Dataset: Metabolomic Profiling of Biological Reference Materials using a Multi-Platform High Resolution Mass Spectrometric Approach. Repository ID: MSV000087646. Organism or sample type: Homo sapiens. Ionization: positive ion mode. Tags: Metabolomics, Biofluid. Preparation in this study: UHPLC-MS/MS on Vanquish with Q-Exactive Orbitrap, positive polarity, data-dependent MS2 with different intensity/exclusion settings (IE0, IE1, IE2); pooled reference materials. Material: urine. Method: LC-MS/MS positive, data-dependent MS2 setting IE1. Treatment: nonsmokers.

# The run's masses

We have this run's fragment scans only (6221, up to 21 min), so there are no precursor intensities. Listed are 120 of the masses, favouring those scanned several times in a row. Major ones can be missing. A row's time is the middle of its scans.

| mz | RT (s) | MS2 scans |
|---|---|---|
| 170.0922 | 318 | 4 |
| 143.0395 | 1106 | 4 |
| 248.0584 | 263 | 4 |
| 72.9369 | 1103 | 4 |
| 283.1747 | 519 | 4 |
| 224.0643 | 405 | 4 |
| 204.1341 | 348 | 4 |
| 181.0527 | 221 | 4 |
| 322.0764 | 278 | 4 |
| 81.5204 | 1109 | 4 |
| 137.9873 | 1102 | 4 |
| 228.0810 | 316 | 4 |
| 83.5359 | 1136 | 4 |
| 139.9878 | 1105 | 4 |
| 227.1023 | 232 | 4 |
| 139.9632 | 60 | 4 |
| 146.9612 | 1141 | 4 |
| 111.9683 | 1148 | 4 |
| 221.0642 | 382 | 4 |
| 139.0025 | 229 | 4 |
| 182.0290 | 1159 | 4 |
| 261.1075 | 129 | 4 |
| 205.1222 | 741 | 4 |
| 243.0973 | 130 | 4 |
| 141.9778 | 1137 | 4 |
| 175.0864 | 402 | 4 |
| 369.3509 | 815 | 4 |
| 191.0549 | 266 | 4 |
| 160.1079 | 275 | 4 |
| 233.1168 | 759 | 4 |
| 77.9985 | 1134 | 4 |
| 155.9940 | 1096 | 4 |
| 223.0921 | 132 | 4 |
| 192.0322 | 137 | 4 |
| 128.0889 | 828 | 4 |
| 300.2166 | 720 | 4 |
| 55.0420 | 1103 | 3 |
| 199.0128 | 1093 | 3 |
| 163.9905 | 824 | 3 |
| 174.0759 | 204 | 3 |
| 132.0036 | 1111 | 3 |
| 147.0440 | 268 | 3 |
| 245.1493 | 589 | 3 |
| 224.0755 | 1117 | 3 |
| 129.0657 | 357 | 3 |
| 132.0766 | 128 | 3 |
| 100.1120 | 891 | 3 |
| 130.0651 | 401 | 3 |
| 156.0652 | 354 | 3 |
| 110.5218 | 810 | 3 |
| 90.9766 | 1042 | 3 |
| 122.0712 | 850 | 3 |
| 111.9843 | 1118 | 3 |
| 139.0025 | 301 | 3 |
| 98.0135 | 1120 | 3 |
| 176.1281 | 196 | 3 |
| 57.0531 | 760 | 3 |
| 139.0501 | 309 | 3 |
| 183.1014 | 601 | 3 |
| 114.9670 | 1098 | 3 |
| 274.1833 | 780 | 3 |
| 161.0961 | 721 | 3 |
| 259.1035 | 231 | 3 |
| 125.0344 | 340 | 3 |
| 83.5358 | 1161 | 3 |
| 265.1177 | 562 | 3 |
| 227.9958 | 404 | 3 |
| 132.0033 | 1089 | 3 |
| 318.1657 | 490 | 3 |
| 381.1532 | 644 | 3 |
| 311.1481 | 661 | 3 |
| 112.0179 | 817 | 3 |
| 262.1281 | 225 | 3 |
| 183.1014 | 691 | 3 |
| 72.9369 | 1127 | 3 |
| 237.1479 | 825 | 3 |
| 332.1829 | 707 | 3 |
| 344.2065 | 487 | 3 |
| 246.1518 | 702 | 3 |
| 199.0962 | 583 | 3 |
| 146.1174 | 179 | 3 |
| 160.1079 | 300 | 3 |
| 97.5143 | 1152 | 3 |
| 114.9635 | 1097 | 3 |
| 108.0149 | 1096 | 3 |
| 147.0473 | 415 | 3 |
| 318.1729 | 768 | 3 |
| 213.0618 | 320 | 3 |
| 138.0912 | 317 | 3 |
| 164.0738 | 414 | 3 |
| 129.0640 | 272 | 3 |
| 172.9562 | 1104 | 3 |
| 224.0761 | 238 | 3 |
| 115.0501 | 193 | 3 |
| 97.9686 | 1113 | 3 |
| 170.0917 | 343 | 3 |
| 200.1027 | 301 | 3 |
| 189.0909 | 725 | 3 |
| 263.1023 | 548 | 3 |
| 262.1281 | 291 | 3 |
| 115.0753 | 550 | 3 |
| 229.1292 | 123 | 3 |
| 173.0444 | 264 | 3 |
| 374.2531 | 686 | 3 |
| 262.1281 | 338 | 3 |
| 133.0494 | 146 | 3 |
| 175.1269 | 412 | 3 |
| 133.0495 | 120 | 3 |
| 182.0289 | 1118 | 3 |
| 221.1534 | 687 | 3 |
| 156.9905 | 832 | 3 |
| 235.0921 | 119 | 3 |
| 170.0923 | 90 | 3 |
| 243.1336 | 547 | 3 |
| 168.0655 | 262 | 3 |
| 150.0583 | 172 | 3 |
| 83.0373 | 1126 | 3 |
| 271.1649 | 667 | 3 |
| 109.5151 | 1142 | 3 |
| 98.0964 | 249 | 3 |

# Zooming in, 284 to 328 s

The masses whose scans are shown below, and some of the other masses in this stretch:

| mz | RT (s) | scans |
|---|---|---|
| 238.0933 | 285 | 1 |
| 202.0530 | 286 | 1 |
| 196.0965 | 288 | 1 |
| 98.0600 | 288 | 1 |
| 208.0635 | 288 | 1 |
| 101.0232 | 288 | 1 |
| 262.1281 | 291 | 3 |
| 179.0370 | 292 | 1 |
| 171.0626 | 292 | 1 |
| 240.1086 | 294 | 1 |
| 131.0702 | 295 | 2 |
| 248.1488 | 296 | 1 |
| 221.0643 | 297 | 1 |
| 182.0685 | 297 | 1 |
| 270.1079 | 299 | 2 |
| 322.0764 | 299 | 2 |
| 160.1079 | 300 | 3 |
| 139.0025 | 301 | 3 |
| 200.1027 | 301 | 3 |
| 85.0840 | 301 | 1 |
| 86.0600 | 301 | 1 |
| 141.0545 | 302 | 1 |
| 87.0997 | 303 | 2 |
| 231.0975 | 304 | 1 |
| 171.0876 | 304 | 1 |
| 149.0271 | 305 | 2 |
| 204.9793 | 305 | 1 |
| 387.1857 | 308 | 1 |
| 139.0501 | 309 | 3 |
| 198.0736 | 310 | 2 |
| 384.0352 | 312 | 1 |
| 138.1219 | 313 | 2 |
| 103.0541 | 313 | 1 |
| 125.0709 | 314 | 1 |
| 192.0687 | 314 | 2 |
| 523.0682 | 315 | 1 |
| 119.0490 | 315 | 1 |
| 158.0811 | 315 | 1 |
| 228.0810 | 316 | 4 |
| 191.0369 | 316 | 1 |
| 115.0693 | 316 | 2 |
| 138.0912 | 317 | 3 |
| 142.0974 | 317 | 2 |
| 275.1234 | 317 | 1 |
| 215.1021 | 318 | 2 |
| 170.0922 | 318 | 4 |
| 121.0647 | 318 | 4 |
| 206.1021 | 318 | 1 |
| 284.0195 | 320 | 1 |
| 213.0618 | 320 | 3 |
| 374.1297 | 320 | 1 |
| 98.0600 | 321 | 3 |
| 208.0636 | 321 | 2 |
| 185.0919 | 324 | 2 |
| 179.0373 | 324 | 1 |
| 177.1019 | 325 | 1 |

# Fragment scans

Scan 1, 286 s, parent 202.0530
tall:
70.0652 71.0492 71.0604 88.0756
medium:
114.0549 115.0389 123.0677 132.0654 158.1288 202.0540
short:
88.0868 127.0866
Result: C8H12NO3S+; most likely C8H11NO3S as [M+H]+. No structure assigned. Confidence 0.89.
Peaks: 202.0540 C8H12NO3S+ (precursor) | 132.0654 C5H10NO3+ (C3H2S lost) | 115.0389 C5H7O3+ (C3H5NS lost) | 114.0549 C5H8NO2+ (C3H4OS lost) | 88.0756 C4H10NO+ | 71.0492 C4H7O+ | 70.0652 C4H8N+

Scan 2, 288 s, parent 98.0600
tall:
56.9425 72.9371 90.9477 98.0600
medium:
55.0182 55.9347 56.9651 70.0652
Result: Ion formula C5H8NO+; adduct and structure open. Another ion of the same compound would help confirm this. Some main peaks are unassigned, so the spectrum may be mixed.

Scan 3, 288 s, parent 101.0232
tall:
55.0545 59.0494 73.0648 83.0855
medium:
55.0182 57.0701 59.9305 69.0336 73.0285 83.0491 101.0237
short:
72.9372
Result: Ion formula probably C4H5O3+. Some main peaks are unassigned, so the spectrum may be mixed.

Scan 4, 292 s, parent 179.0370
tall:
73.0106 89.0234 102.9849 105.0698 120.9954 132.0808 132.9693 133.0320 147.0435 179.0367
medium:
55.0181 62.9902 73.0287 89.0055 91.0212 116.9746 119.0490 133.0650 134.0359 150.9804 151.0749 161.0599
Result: Ion formula probably C6H11O4S+. Confidence 0.82.
Peaks: 179.0367 C6H11O4S+ (precursor) | 133.0320 C5H9O2S+ (CH2O2 lost) | 120.9954 C3H5O3S+ (C3H6O lost) | 102.9849 C3H3O2S+ (C3H8O2 lost) | 91.0212 C3H7OS+ (C3H4O3 lost) | 89.0234 C3H5O3+ (C3H6OS lost) | 89.0055 C3H5OS+ (C3H6O3 lost) | 73.0287 C3H5O2+ | 73.0106 C3H5S+ | 62.9902 CH3OS+ | 55.0181 C3H3O+

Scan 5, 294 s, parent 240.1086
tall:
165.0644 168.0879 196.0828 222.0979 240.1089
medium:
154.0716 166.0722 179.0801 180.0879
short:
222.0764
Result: Putatively Dihydrobiopterin (C9H13N5O3, [M+H]+): CC(O)C(O)C1=Nc2c([nH]c(N)nc2=O)NC1. Class: Organoheterocyclic compounds / Pteridines and derivatives.
Peaks: 240.1089 C9H14N5O3+ (precursor) | 222.0979 C9H12N5O2+ (H2O lost) | 196.0828 C7H10N5O2+ (C2H4O lost) | 180.0879 C7H10N5O+ (C2H4O2 lost) | 168.0879 C6H10N5O+ (C3H4O2 lost) | 166.0722 C6H8N5O+ (*C1=Nc2c([nH]c(N)nc2=O)NC1) | 165.0644 C6H7N5O+• | 154.0716 C5H8N5O+ (C4H6O2 lost)

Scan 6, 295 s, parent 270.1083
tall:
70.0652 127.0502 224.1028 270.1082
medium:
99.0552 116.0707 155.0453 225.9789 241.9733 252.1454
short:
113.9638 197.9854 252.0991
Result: C11H16N3O5+; most likely C11H15N3O5 as [M+H]+. No structure assigned. Confidence 0.99. Likely class: Carboxylic acids and derivatives.
Possible structures for C11H15N3O5 [M+H]+ (probability): CN1CC(=O)N(CC(=O)N2CCCC2C(=O)O)C1=O, p=0.47 | something else, p=0.53
Peaks: 270.1082 C11H16N3O5+ (precursor) | 224.1028 C10H14N3O3+ (CH2O2 lost) | 155.0453 C6H7N2O3+ | 127.0502 C5H7N2O2+ | 116.0707 C5H10NO2+ | 99.0552 C4H7N2O+ | 70.0652 C4H8N+

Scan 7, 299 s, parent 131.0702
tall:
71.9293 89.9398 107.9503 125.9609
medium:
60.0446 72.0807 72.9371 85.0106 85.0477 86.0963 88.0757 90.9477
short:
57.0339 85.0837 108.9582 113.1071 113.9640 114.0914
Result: Reads as inorganic or metal-containing ion. Confidence 0.80.

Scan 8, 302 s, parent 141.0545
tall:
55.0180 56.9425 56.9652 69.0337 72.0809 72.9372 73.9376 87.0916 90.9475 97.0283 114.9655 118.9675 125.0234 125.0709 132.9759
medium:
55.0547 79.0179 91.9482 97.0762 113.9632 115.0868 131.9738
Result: Ion formula C7H9O3+; adduct and structure open. Some main peaks are unassigned, so the spectrum may be mixed.

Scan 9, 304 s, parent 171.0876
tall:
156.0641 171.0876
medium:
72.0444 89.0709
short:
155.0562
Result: Ion formula C6H11N4O2+; adduct and structure open. Confidence 1.00.
Peaks: 171.0876 C6H11N4O2+ (precursor) | 156.0641 C5H8N4O2+• | 155.0562 C5H7N4O2+ (CH4 lost) | 89.0709 C3H9N2O+ (C3H2N2O lost) | 72.0444 C3H6NO+ (C3H5N3O lost)

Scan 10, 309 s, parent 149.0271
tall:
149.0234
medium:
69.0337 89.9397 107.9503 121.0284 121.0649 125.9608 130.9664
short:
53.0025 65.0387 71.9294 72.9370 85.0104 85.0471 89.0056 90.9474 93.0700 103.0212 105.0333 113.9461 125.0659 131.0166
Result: Mass differences fit H2O to 131.0166, CH2O2 to 103.0212, C2H4O2 to 89.0056, CH2O2 + H2O to 85.0104. Fragments with one fitting formula: 69.0337 C4H5O+.

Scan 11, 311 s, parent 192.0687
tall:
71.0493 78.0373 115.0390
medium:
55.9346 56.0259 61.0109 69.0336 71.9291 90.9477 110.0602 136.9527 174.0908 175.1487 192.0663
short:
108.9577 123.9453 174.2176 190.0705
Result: C7H14NO3S+; most likely C7H13NO3S as [M+H]+. No structure assigned. Confidence 0.73.
Peaks: 115.0390 C5H7O3+ (C2H7NS lost) | 110.0602 C6H8NO+ | 78.0373 C2H8NS+ | 71.0493 C4H7O+ | 69.0336 C4H5O+ | 61.0109 C2H5S+

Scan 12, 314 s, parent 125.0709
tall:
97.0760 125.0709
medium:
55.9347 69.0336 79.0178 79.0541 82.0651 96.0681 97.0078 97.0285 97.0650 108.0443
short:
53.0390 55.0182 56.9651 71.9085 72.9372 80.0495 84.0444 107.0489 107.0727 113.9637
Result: Ion formula C6H9N2O+; adduct and structure open. Possibly formed in the source. Confidence 0.98.
Peaks: 125.0709 C6H9N2O+ (precursor) | 108.0443 C6H6NO+ (NH3 lost) | 97.0760 C5H9N2+ (CO lost) | 84.0444 C4H6NO+ (C2H3N lost) | 82.0651 C5H8N+ (HNCO lost) | 80.0495 C5H6N+ (CH3NO lost) | 79.0178 C5H3O+ (CH6N2 lost) | 69.0336 C4H5O+ (C2H4N2 lost) | 55.0182 C3H3O+ (C3H6N2 lost) | 53.0390 C4H5+ (C2H4N2O lost)

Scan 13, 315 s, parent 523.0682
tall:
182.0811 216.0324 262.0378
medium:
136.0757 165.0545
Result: Ion formula C18H23N2O12S2+; adduct and structure open. Confidence 0.99. Likely class: Carboxylic acids and derivatives.
Peaks: 262.0378 C9H12NO6S+ | 216.0324 C8H10NO4S+ | 182.0811 C9H12NO3+ | 165.0545 C9H9O3+ | 136.0757 C8H10NO+

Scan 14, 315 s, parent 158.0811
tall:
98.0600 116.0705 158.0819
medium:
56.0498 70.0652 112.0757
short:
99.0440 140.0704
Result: Ion formula C7H12NO3+; adduct and structure open. Confidence 1.00.
Possible structures for C7H11NO3 [M+H]+ (probability): N-acetylproline, CC(=O)N1CCCC1C(=O)O, p=0.16 | 1-acetylpyrrolidine-3-carboxylic acid, CC(=O)N1CCC(C(=O)O)C1, p=0.05 | something else, p=0.79
Peaks: 158.0819 C7H12NO3+ (precursor) | 140.0704 C7H10NO2+ (H2O lost) | 116.0705 C5H10NO2+ (C2H2O lost) | 112.0757 C6H10NO+ (CH2O2 lost) | 99.0440 C5H7O2+ (C2H5NO lost) | 98.0600 C5H8NO+ (C2H4O2 lost) | 70.0652 C4H8N+ (C3H4O3 lost) | 56.0498 C3H6N+

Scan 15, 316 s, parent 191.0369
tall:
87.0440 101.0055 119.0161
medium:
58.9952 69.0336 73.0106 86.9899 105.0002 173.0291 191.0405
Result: Ion formula C7H11O4S+; adduct and structure open. Confidence 0.97.
Peaks: 119.0161 C4H7O2S+ (C3H4O2 lost) | 105.0002 C3H5O2S+ (C4H6O2 lost) | 101.0055 C4H5OS+ (C3H6O3 lost) | 87.0440 C4H7O2+ | 86.9899 C3H3OS+ | 73.0106 C3H5S+ | 69.0336 C4H5O+ | 58.9952 C2H3S+

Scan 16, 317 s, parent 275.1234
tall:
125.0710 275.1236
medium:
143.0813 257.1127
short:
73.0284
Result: C11H19N2O6+; most likely C11H18N2O6 as [M+H]+. No structure assigned. Confidence 0.98.
Peaks: 275.1236 C11H19N2O6+ (precursor) | 257.1127 C11H17N2O5+ (H2O lost) | 143.0813 C6H11N2O2+ | 125.0710 C6H9N2O+ | 73.0284 C3H5O2+

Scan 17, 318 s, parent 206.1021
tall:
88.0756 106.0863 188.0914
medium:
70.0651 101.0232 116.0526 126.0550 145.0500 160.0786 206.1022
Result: C8H16NO5+; most likely C8H15NO5 as [M+H]+. No structure assigned. Confidence 0.99.
Possible structures for C8H15NO5 [M+H]+ (probability): 4-[bis(2-hydroxyethyl)amino]-4-oxobutanoic acid, O=C(O)CCC(=O)N(CCO)CCO, p=0.31 | O=C(O)CCC(=O)OCCNCCO (in silico), p=0.06 | something else, p=0.63
Peaks: 206.1022 C8H16NO5+ (precursor) | 188.0914 C8H14NO4+ (H2O lost) | 145.0500 C6H9O4+ (C2H7NO lost) | 126.0550 C6H8NO2+ | 106.0863 C4H12NO2+ | 101.0232 C4H5O3+ | 88.0756 C4H10NO+ | 70.0651 C4H8N+

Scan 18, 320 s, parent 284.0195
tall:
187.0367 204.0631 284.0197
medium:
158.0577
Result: C9H11NNaO6S+; most likely C9H11NO6S as [M+Na]+. No structure assigned. Confidence 0.97.
Possible structures for C9H11NO6S [M+Na]+ (probability): tyrosine O-sulfate, NC(Cc1ccc(OS(=O)(=O)O)cc1)C(=O)O, p=0.21 | N-sulfotyrosine, O=C(O)C(Cc1ccc(O)cc1)NS(=O)(=O)O, p=0.05 | something else, p=0.74
Peaks: 284.0197 C9H11NNaO6S+ (precursor) | 204.0631 C9H11NNaO3+ (SO3 lost) | 187.0367 C9H8NaO3+ (H3NO3S lost) | 158.0577 C8H9NNaO+

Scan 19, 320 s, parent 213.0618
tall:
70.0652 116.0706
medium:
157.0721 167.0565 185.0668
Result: Formula C7H8N4O4 ([M+H]+), rings plus double bonds: 6. No structure assigned.
Peaks: 185.0668 C6H9N4O3+ (CO lost) | 167.0565 C6H7N4O2+ (CH2O2 lost) | 157.0721 C5H9N4O2+ (C2O2 lost) | 70.0652 C4H8N+

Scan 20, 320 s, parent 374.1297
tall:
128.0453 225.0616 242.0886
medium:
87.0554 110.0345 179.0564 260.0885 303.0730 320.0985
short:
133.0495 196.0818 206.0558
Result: C13H20N5O8+; most likely C13H19N5O8 as [M+H]+. No structure assigned. Confidence 0.98. Likely class: Purine nucleosides.
Possible structures for C13H19N5O8 [M+H]+ (probability): NC(=O)CC(NC(=O)c1ncn(C2OC(CO)C(O)C2O)c1N)C(=O)O (in silico), p=0.20 | Nc1c(C(=O)NC(=O)CC(N)C(=O)O)ncn1C1OC(CO)C(O)C1O (in silico), p=0.03 | something else, p=0.77
Peaks: 320.0985 C13H14N5O5+ (3 H2O lost) | 303.0730 C13H11N4O5+ | 260.0885 C9H14N3O6+ | 242.0886 C8H12N5O4+ | 225.0616 C8H9N4O4+ | 206.0558 C9H8N3O3+ | 179.0564 C7H7N4O2+ | 133.0495 C5H9O4+ | 128.0453 C4H6N3O2+ | 110.0345 C4H4N3O+ | 87.0554 C3H7N2O+

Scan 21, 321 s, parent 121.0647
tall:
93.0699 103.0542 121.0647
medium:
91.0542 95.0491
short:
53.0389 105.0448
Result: Ion formula C8H9O+; adduct and structure open. Confidence 1.00. Likely class: Benzene and substituted derivatives.
Peaks: 121.0647 C8H9O+ (precursor) | 103.0542 C8H7+ (H2O lost) | 95.0491 C6H7O+ (C2H2 lost) | 93.0699 C7H9+ (CO lost) | 91.0542 C7H7+ (CH2O lost) | 53.0389 C4H5+ (C4H4O lost)

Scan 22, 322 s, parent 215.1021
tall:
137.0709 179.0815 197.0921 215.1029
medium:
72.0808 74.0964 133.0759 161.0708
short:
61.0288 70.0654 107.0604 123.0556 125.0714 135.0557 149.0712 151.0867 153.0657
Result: C9H15N2O4+; most likely C9H14N2O4 as [M+H]+. No structure assigned. Confidence 0.98. Likely class: Diazines.
Possible structures for C9H14N2O4 [M+H]+ (probability): 1-(5-methylpyrazin-2-yl)butane-1,2,3,4-tetrol, Cc1cnc(C(O)C(O)C(O)CO)cn1, p=0.08 | 1-(6-methylpyrazin-2-yl)butane-1,2,3,4-tetrol, Cc1cncc(C(O)C(O)C(O)CO)n1, p=0.07 | OCc1nccnc1CC(O)C(O)CO (in silico), p=0.04 | something else, p=0.81
Peaks: 215.1029 C9H15N2O4+ (precursor) | 197.0921 C9H13N2O3+ (H2O lost) | 179.0815 C9H11N2O2+ (2 H2O lost) | 161.0708 C9H9N2O+ (3 H2O lost) | 153.0657 C7H9N2O2+ (C2H6O2 lost) | 151.0867 C8H11N2O+ (CH2O2 + H2O lost) | 149.0712 C8H9N2O+ | 137.0709 C7H9N2O+ (C2H6O3 lost) | 135.0557 C7H7N2O+ | 133.0759 C8H9N2+ | 125.0714 C6H9N2O+ (C3H6O3 lost) | 123.0556 C6H7N2O+ (C3H8O3 lost) | 107.0604 C6H7N2+ | 74.0964 C4H12N+ | 72.0808 C4H10N+ | 70.0654 C4H8N+ | 61.0288 C2H5O2+

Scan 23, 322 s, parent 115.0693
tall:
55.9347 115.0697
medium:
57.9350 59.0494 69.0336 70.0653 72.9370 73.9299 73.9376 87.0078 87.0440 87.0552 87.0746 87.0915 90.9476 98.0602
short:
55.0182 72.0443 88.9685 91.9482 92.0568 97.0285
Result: Mass differences fit CO to 87.0746.

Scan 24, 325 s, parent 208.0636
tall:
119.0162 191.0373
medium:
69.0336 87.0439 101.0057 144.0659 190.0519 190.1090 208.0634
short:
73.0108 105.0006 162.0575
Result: Level 3: related to the [M+H]+ ion of S-allyl-L-cysteine, C=CCSCC(N)C(=O)O, with +CH2O2 (+46.0055 Da). Ion C7H14NO4S+, neutral C7H13NO4S. Treat the relationship as a lead only.
Peaks: 208.0634 C7H14NO4S+ (precursor) | 191.0373 C7H11O4S+ (NH3 lost) | 162.0575 C6H12NO2S+ (CH2O2 lost) | 119.0162 C4H7O2S+ (C3H7NO2 lost) | 105.0006 C3H5O2S+ | 87.0439 C4H7O2+ | 73.0108 C3H5S+

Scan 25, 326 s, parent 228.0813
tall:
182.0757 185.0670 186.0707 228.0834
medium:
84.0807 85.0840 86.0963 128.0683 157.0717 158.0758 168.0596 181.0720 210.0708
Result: Ion formula C8H11N4O4+; adduct and structure open. What was isolated is the M+1 isotope of that ion.

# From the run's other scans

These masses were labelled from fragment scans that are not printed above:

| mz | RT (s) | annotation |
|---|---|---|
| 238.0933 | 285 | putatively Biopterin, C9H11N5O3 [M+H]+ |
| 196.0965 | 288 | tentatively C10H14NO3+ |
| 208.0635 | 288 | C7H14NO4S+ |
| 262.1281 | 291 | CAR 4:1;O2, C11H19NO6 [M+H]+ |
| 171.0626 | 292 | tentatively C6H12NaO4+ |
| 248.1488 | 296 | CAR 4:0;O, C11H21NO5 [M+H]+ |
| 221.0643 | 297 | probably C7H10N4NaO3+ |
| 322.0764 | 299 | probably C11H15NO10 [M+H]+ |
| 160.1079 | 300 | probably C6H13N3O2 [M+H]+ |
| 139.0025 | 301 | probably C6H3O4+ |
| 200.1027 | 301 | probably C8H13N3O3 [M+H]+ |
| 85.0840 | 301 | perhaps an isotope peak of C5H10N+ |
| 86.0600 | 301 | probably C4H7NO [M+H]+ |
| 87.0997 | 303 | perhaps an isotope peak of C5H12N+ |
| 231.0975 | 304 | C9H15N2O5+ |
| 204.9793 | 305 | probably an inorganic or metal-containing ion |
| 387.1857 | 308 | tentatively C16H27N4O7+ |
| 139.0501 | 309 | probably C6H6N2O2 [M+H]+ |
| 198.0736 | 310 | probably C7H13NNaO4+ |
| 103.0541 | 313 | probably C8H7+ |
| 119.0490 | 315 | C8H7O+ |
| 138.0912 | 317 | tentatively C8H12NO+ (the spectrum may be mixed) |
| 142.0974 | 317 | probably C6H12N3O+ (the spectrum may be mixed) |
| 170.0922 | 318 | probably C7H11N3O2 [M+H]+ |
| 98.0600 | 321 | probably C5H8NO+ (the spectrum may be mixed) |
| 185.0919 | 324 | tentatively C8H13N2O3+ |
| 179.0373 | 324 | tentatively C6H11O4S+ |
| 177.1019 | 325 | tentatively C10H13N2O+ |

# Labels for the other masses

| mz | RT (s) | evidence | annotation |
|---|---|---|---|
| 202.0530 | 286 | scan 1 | probably C8H11NO3S [M+H]+ |
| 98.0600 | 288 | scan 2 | probably C5H8NO+ (the spectrum may be mixed) |
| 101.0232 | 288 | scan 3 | tentatively C4H5O3+ (the spectrum may be mixed) |
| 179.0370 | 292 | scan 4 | tentatively C6H11O4S+ |
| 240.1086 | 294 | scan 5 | putatively Dihydrobiopterin, C9H13N5O3 [M+H]+ |
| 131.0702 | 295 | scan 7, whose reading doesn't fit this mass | unlabelled |
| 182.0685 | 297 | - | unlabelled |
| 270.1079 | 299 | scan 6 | probably C11H15N3O5 [M+H]+ |
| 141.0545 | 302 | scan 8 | probably C7H9O3+ (the spectrum may be mixed) |
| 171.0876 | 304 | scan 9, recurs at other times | C6H11N4O2+ (perhaps background, or a peak's tail) |
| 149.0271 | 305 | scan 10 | unlabelled |
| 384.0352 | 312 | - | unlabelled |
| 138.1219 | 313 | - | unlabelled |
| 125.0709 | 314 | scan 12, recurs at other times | C6H9N2O+ (perhaps background, or a peak's tail) |
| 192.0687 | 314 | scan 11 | probably C7H13NO3S [M+H]+ |
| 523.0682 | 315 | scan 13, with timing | probably [2M+H]+ of the molecule that gives 284.0195 (C9H11NO6S) |
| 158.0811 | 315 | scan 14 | C7H12NO3+ |
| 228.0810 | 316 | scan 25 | perhaps an isotope peak of C8H11N4O4+ |
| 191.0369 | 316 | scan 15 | C7H11O4S+ |
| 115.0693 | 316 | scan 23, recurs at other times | unlabelled (perhaps background, or a peak's tail) |
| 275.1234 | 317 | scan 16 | probably C11H18N2O6 [M+H]+ |
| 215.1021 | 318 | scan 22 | probably C9H14N2O4 [M+H]+ |
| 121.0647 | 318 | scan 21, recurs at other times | C8H9O+ (perhaps background, or a peak's tail) |
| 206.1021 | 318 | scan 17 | probably C8H15NO5 [M+H]+ |
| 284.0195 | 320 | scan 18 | probably C9H11NO6S [M+Na]+ |
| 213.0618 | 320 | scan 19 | probably C7H8N4O4 [M+H]+ |
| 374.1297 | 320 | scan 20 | probably C13H19N5O8 [M+H]+ |
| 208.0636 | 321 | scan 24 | probably C7H13NO4S [M+H]+ |

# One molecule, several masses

- At 320 s, 2 masses probably come from one molecule, C9H11NO6S: 284.0195 [M+Na]+ and 523.0682 [2M+H]+.